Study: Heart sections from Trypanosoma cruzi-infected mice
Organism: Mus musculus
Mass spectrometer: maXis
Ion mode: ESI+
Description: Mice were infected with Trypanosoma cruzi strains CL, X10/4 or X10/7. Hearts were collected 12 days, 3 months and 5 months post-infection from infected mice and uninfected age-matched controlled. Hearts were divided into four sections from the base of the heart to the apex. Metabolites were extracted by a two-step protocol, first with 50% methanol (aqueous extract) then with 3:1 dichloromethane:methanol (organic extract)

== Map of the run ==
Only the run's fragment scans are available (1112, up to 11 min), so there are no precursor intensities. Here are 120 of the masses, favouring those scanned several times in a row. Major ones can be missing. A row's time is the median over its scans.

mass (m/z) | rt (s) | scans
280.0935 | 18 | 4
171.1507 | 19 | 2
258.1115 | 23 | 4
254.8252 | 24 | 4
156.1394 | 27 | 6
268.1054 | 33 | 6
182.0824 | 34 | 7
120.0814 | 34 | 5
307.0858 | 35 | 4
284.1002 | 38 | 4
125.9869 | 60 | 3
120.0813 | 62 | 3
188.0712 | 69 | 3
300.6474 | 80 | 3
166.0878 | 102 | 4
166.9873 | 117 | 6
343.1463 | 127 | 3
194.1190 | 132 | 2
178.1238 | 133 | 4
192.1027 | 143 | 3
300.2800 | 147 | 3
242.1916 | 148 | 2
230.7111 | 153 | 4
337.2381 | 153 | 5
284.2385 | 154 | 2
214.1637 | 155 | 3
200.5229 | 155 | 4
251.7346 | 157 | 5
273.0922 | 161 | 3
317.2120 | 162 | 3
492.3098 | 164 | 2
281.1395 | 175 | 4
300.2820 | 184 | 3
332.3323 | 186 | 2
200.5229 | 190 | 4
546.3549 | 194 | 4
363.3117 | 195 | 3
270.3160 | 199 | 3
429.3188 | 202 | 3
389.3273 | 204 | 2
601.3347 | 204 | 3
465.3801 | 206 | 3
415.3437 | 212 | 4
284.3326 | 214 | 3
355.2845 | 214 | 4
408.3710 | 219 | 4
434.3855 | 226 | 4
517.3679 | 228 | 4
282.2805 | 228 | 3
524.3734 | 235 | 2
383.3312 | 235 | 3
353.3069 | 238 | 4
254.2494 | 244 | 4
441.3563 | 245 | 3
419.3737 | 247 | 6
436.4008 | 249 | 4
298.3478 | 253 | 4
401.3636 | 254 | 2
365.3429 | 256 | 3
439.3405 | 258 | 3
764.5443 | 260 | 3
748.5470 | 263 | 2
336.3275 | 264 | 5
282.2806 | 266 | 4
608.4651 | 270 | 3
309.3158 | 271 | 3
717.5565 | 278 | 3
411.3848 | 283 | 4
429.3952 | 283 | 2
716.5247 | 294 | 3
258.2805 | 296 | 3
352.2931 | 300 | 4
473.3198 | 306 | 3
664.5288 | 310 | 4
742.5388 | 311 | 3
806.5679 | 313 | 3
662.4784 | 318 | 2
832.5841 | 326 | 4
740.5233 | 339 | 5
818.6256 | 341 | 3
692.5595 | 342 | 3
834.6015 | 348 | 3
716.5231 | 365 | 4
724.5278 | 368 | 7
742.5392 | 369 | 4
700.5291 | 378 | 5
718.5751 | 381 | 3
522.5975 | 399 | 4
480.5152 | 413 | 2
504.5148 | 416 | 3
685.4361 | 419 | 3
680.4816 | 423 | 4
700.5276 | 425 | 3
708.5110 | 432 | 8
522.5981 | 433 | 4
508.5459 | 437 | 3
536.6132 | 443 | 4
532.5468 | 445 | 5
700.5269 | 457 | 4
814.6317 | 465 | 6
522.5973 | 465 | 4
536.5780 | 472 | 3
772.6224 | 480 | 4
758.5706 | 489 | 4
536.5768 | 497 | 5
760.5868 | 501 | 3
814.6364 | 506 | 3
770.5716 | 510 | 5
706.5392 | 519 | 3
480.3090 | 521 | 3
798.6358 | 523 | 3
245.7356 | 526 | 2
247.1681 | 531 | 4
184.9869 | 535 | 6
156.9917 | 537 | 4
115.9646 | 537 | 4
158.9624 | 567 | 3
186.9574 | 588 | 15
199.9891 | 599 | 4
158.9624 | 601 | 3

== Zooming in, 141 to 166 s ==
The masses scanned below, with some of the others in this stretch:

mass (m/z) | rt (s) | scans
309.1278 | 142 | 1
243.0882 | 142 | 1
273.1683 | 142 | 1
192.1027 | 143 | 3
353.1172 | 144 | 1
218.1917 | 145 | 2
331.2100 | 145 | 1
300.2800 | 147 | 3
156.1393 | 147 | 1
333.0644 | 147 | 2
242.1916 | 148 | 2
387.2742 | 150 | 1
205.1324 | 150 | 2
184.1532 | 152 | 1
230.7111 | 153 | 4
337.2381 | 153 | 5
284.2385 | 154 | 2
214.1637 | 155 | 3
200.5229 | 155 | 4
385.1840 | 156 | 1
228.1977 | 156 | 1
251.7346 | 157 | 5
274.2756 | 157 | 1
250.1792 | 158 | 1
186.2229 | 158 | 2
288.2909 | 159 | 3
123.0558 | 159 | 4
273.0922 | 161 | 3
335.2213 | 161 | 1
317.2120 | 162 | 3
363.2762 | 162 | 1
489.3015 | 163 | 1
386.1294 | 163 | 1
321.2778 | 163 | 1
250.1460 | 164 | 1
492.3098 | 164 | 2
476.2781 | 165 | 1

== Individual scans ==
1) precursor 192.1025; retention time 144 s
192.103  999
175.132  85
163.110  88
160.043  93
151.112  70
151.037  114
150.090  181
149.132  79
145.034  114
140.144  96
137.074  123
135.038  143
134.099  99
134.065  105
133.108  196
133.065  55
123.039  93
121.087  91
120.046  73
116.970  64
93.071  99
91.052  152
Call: Ion formula probably C11H14NO2+. This scan alone may not settle the call.

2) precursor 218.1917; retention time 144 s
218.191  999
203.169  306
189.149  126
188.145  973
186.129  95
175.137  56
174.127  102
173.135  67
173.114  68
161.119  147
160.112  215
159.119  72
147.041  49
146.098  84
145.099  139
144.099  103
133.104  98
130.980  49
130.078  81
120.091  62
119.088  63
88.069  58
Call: Likely formula C15H23N ([M+H]+, ion C15H24N+). Estimated probability 0.78.
Assigned peaks: m/z 218.191 C15H24N+ precursor; m/z 188.145 C13H18N+ loss of C2H6; m/z 174.127 C12H16N+ loss of C3H8; m/z 173.135 C13H17+ loss of C2H7N; m/z 160.112 C11H14N+ loss of C4H10; m/z 159.119 C12H15+ loss of C3H9N; m/z 146.098 C10H12N+ loss of C5H12

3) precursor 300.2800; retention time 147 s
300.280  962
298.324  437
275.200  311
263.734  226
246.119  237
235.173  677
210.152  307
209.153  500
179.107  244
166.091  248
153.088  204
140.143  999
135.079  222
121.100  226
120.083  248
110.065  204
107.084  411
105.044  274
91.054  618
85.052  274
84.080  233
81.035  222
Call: Low-mass fragments fit 84.080 C5H10N+, 81.035 C5H5O+. Often a marker: 84.080 (lysine or pipecolate immonium); isomers are possible. No formula scored well. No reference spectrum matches.

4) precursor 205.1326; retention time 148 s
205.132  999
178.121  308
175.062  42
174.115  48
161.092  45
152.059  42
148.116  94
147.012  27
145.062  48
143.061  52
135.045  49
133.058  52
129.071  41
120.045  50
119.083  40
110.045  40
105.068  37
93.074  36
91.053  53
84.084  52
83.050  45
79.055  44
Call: Ion formula probably C12H17N2O+. This scan alone may not settle the call.

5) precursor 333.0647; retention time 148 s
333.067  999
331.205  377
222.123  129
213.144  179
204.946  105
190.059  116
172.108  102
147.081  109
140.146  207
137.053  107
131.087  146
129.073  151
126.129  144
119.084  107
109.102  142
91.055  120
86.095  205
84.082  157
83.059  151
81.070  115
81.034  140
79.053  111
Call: Composition C12H14N4NaO4S+; not identified further. Another ion of the same compound would help confirm this.

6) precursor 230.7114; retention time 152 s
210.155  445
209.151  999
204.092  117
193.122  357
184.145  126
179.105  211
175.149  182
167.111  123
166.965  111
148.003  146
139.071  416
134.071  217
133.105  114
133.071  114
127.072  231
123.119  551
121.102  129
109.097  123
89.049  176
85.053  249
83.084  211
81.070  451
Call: No formula scored well. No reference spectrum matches.

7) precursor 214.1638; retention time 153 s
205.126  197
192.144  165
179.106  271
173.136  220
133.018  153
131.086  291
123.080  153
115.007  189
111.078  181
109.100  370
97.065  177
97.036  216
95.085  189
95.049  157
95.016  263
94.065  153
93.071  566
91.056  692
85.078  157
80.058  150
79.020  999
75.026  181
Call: No formula scored well. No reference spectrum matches.

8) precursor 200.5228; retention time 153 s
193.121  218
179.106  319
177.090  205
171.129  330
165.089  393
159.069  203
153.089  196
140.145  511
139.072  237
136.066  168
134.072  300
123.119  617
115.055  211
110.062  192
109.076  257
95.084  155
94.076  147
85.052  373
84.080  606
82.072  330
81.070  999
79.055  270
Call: No formula scored well. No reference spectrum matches.

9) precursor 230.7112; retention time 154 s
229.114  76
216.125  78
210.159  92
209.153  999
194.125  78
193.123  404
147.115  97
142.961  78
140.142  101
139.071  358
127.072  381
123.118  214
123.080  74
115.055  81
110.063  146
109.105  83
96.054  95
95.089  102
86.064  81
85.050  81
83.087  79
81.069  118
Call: No formula scored well. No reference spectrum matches.

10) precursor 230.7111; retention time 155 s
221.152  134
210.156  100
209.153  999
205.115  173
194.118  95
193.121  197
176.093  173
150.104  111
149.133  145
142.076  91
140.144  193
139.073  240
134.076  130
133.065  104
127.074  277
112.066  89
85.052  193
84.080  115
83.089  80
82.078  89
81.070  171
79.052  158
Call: No formula scored well. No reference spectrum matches.

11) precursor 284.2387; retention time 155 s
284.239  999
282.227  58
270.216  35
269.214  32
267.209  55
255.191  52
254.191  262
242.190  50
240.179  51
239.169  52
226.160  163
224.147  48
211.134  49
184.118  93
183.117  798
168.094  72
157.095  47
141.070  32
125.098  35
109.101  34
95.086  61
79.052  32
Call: Ion formula probably C20H30N+. Estimated probability 0.55.
Assigned peaks: m/z 284.239 C20H30N+ precursor; m/z 267.209 C20H27+ loss of NH3; m/z 254.191 C18H24N+ loss of C2H6; m/z 242.190 C17H24N+ loss of C3H6; m/z 226.160 C16H20N+ loss of C4H10; m/z 183.117 C14H15+; m/z 141.070 C11H9+; m/z 109.101 C8H13+; m/z 95.086 C7H11+

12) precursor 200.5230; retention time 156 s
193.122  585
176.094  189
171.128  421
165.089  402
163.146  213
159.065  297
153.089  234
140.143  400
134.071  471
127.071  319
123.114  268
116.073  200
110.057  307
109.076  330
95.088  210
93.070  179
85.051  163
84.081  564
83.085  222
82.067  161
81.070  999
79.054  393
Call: No formula scored well. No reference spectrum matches.

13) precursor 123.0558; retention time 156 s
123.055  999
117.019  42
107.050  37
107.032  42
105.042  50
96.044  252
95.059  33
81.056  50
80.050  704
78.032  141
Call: [M+H]+ of C6H6N2O, probably Nicotinamide, NC(=O)c1cccnc1. Estimated probability 0.90.
Assigned peaks: m/z 123.055 C6H7N2O+ precursor; m/z 96.044 C5H6NO+ loss of HCN; m/z 80.050 C5H6N+ loss of HNCO
Structure candidates for C6H6N2O [M+H]+, most likely first: 0.90 Nicotinamide, NC(=O)c1cccnc1; 0.10 other

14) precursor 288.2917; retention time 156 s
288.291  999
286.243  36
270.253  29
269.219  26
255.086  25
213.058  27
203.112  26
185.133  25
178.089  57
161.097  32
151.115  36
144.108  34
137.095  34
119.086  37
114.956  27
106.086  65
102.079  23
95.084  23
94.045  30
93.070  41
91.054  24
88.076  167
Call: Ion formula probably C17H38NO2+.

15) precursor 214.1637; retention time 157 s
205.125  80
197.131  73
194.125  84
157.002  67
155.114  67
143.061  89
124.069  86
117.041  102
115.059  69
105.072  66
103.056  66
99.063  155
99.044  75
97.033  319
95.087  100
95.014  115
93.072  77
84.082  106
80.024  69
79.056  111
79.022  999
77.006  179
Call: Low-mass fragments fit 95.087 C7H11+, 84.082 C5H10N+. No formula scored well. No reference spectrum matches.

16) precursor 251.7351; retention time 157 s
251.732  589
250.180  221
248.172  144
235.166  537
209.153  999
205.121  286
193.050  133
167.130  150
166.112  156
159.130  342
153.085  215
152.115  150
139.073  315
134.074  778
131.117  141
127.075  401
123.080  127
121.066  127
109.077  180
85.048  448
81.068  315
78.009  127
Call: No formula scored well. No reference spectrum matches.

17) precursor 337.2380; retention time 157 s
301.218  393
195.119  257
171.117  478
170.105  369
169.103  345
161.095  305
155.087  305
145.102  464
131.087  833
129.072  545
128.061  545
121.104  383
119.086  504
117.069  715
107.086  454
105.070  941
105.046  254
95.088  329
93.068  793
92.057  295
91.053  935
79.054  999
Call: Likely formula C20H32O4 ([M+H]+, ion C20H33O4+). Estimated probability 0.85.
Assigned peaks: m/z 301.218 C20H29O2+ loss of 2 H2O; m/z 171.117 C13H15+; m/z 169.103 C13H13+; m/z 155.087 C12H11+; m/z 145.102 C11H13+; m/z 131.087 C10H11+; m/z 119.086 C9H11+; m/z 117.069 C9H9+; m/z 107.086 C8H11+; m/z 105.070 C8H9+; m/z 91.053 C7H7+; m/z 79.054 C6H7+
Structure candidates for C20H34O5 [M+H-H2O]+, most likely first: 0.05 13,14-dihydro-15-keto Prostaglandin D1, CCCCCC(=O)CCC1C(=O)CC(O)C1CCCCCCC(=O)O; 0.95 other

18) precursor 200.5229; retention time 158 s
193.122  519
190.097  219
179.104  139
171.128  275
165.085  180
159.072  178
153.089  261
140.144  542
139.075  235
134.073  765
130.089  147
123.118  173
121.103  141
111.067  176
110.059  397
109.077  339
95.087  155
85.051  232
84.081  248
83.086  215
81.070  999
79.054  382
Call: No formula scored well. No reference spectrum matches.

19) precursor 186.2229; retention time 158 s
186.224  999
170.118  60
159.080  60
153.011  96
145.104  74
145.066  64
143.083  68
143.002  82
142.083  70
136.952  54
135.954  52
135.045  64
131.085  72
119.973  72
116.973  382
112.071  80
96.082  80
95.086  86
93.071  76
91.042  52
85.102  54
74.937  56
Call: Low-mass fragments fit 85.102 C6H13+. No formula scored well. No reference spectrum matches.

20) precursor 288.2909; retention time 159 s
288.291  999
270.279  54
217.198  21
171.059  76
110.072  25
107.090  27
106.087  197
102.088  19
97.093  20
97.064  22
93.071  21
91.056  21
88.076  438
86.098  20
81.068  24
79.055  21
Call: Ion formula probably C17H38NO2+. Estimated probability 0.84.
Assigned peaks: m/z 288.291 C17H38NO2+ precursor; m/z 270.279 C17H36NO+ loss of H2O; m/z 106.087 C4H12NO2+; m/z 97.064 C6H9O+; m/z 93.071 C7H9+; m/z 88.076 C4H10NO+; m/z 86.098 C5H12N+; m/z 79.055 C6H7+
Structure candidates for C17H34O2 [M+NH4]+, most likely first: 0.26 FA 17:0, CCCCCCCCCCCCCCCCC(=O)O; 0.05 Methyl hexadecanoate, CCCCCCCCCCCCCCCC(=O)OC; 0.69 other

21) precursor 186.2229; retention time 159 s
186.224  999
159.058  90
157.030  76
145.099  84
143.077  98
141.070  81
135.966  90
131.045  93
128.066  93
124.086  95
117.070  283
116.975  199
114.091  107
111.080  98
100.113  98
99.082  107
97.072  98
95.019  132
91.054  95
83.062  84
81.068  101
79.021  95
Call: Low-mass fragments fit 100.113 C6H14N+. No formula scored well. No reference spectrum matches.

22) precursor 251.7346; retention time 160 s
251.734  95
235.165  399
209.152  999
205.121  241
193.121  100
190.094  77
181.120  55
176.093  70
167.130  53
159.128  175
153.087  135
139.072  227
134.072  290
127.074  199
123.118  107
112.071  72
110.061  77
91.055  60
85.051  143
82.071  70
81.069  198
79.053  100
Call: No formula scored well. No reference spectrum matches.

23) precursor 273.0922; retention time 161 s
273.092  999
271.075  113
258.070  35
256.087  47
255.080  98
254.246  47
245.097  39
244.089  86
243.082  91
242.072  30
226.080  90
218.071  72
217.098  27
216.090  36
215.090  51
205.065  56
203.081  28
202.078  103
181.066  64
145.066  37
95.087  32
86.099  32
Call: Composition C19H13O2+; not identified further.

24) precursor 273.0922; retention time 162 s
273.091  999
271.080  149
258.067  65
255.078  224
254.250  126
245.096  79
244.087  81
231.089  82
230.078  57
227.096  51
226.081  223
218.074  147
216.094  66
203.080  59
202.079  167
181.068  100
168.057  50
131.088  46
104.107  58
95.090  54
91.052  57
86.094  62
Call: Ion formula probably C19H13O2+. This scan alone may not settle the call.

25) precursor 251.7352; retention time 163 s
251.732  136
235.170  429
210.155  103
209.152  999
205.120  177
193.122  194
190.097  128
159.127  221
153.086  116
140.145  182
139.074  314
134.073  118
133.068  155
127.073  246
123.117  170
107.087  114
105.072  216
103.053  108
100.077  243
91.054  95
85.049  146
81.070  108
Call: No formula scored well. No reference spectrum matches.

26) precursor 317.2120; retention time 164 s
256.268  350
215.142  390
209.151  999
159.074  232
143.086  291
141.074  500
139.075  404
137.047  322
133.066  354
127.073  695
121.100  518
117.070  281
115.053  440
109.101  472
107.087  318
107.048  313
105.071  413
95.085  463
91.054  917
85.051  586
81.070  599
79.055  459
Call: Ion formula probably C20H29O3+.

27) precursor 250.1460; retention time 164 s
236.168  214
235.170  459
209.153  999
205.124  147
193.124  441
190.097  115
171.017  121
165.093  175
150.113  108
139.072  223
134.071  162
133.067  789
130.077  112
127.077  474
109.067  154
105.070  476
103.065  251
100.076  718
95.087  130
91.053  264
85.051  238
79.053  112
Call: Losses from the precursor: CH3NO to 205.124. Low-mass fragments fit 109.067 C7H9O+, 95.087 C7H11+. No formula scored well. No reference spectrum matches.

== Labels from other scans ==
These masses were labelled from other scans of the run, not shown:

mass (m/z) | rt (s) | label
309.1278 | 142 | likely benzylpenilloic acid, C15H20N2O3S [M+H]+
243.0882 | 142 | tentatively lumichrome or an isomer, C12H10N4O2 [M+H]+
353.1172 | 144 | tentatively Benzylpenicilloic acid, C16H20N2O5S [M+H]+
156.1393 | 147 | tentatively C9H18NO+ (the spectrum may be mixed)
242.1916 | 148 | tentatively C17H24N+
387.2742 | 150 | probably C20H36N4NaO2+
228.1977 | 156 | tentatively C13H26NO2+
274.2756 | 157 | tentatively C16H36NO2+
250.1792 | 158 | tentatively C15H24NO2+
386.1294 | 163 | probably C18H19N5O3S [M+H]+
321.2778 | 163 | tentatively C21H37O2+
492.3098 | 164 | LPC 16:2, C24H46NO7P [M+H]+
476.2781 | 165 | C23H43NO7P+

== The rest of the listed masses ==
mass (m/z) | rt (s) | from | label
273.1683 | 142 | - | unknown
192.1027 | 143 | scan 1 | tentatively C11H14NO2+
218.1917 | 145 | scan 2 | probably C15H23N [M+H]+
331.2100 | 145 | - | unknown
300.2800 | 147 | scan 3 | unknown
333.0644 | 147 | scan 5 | probably C12H14N4NaO4S+
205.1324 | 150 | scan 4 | tentatively C12H17N2O+
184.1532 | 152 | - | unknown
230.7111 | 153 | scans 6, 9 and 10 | unknown
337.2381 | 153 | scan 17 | probably C20H32O4 [M+H]+
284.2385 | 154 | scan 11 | tentatively C20H30N+
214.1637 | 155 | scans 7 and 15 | unknown
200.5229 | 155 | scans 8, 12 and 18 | unknown
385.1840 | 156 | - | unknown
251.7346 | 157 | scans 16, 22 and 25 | unknown
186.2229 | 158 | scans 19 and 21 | unknown
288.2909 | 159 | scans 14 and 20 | tentatively C17H38NO2+
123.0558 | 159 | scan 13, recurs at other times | likely Nicotinamide, C6H6N2O [M+H]+ (perhaps background, or a peak's tail)
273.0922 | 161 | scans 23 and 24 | probably C19H13O2+
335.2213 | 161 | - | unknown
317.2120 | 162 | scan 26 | tentatively C20H29O3+
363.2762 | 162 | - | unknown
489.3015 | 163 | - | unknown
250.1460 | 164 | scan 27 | unknown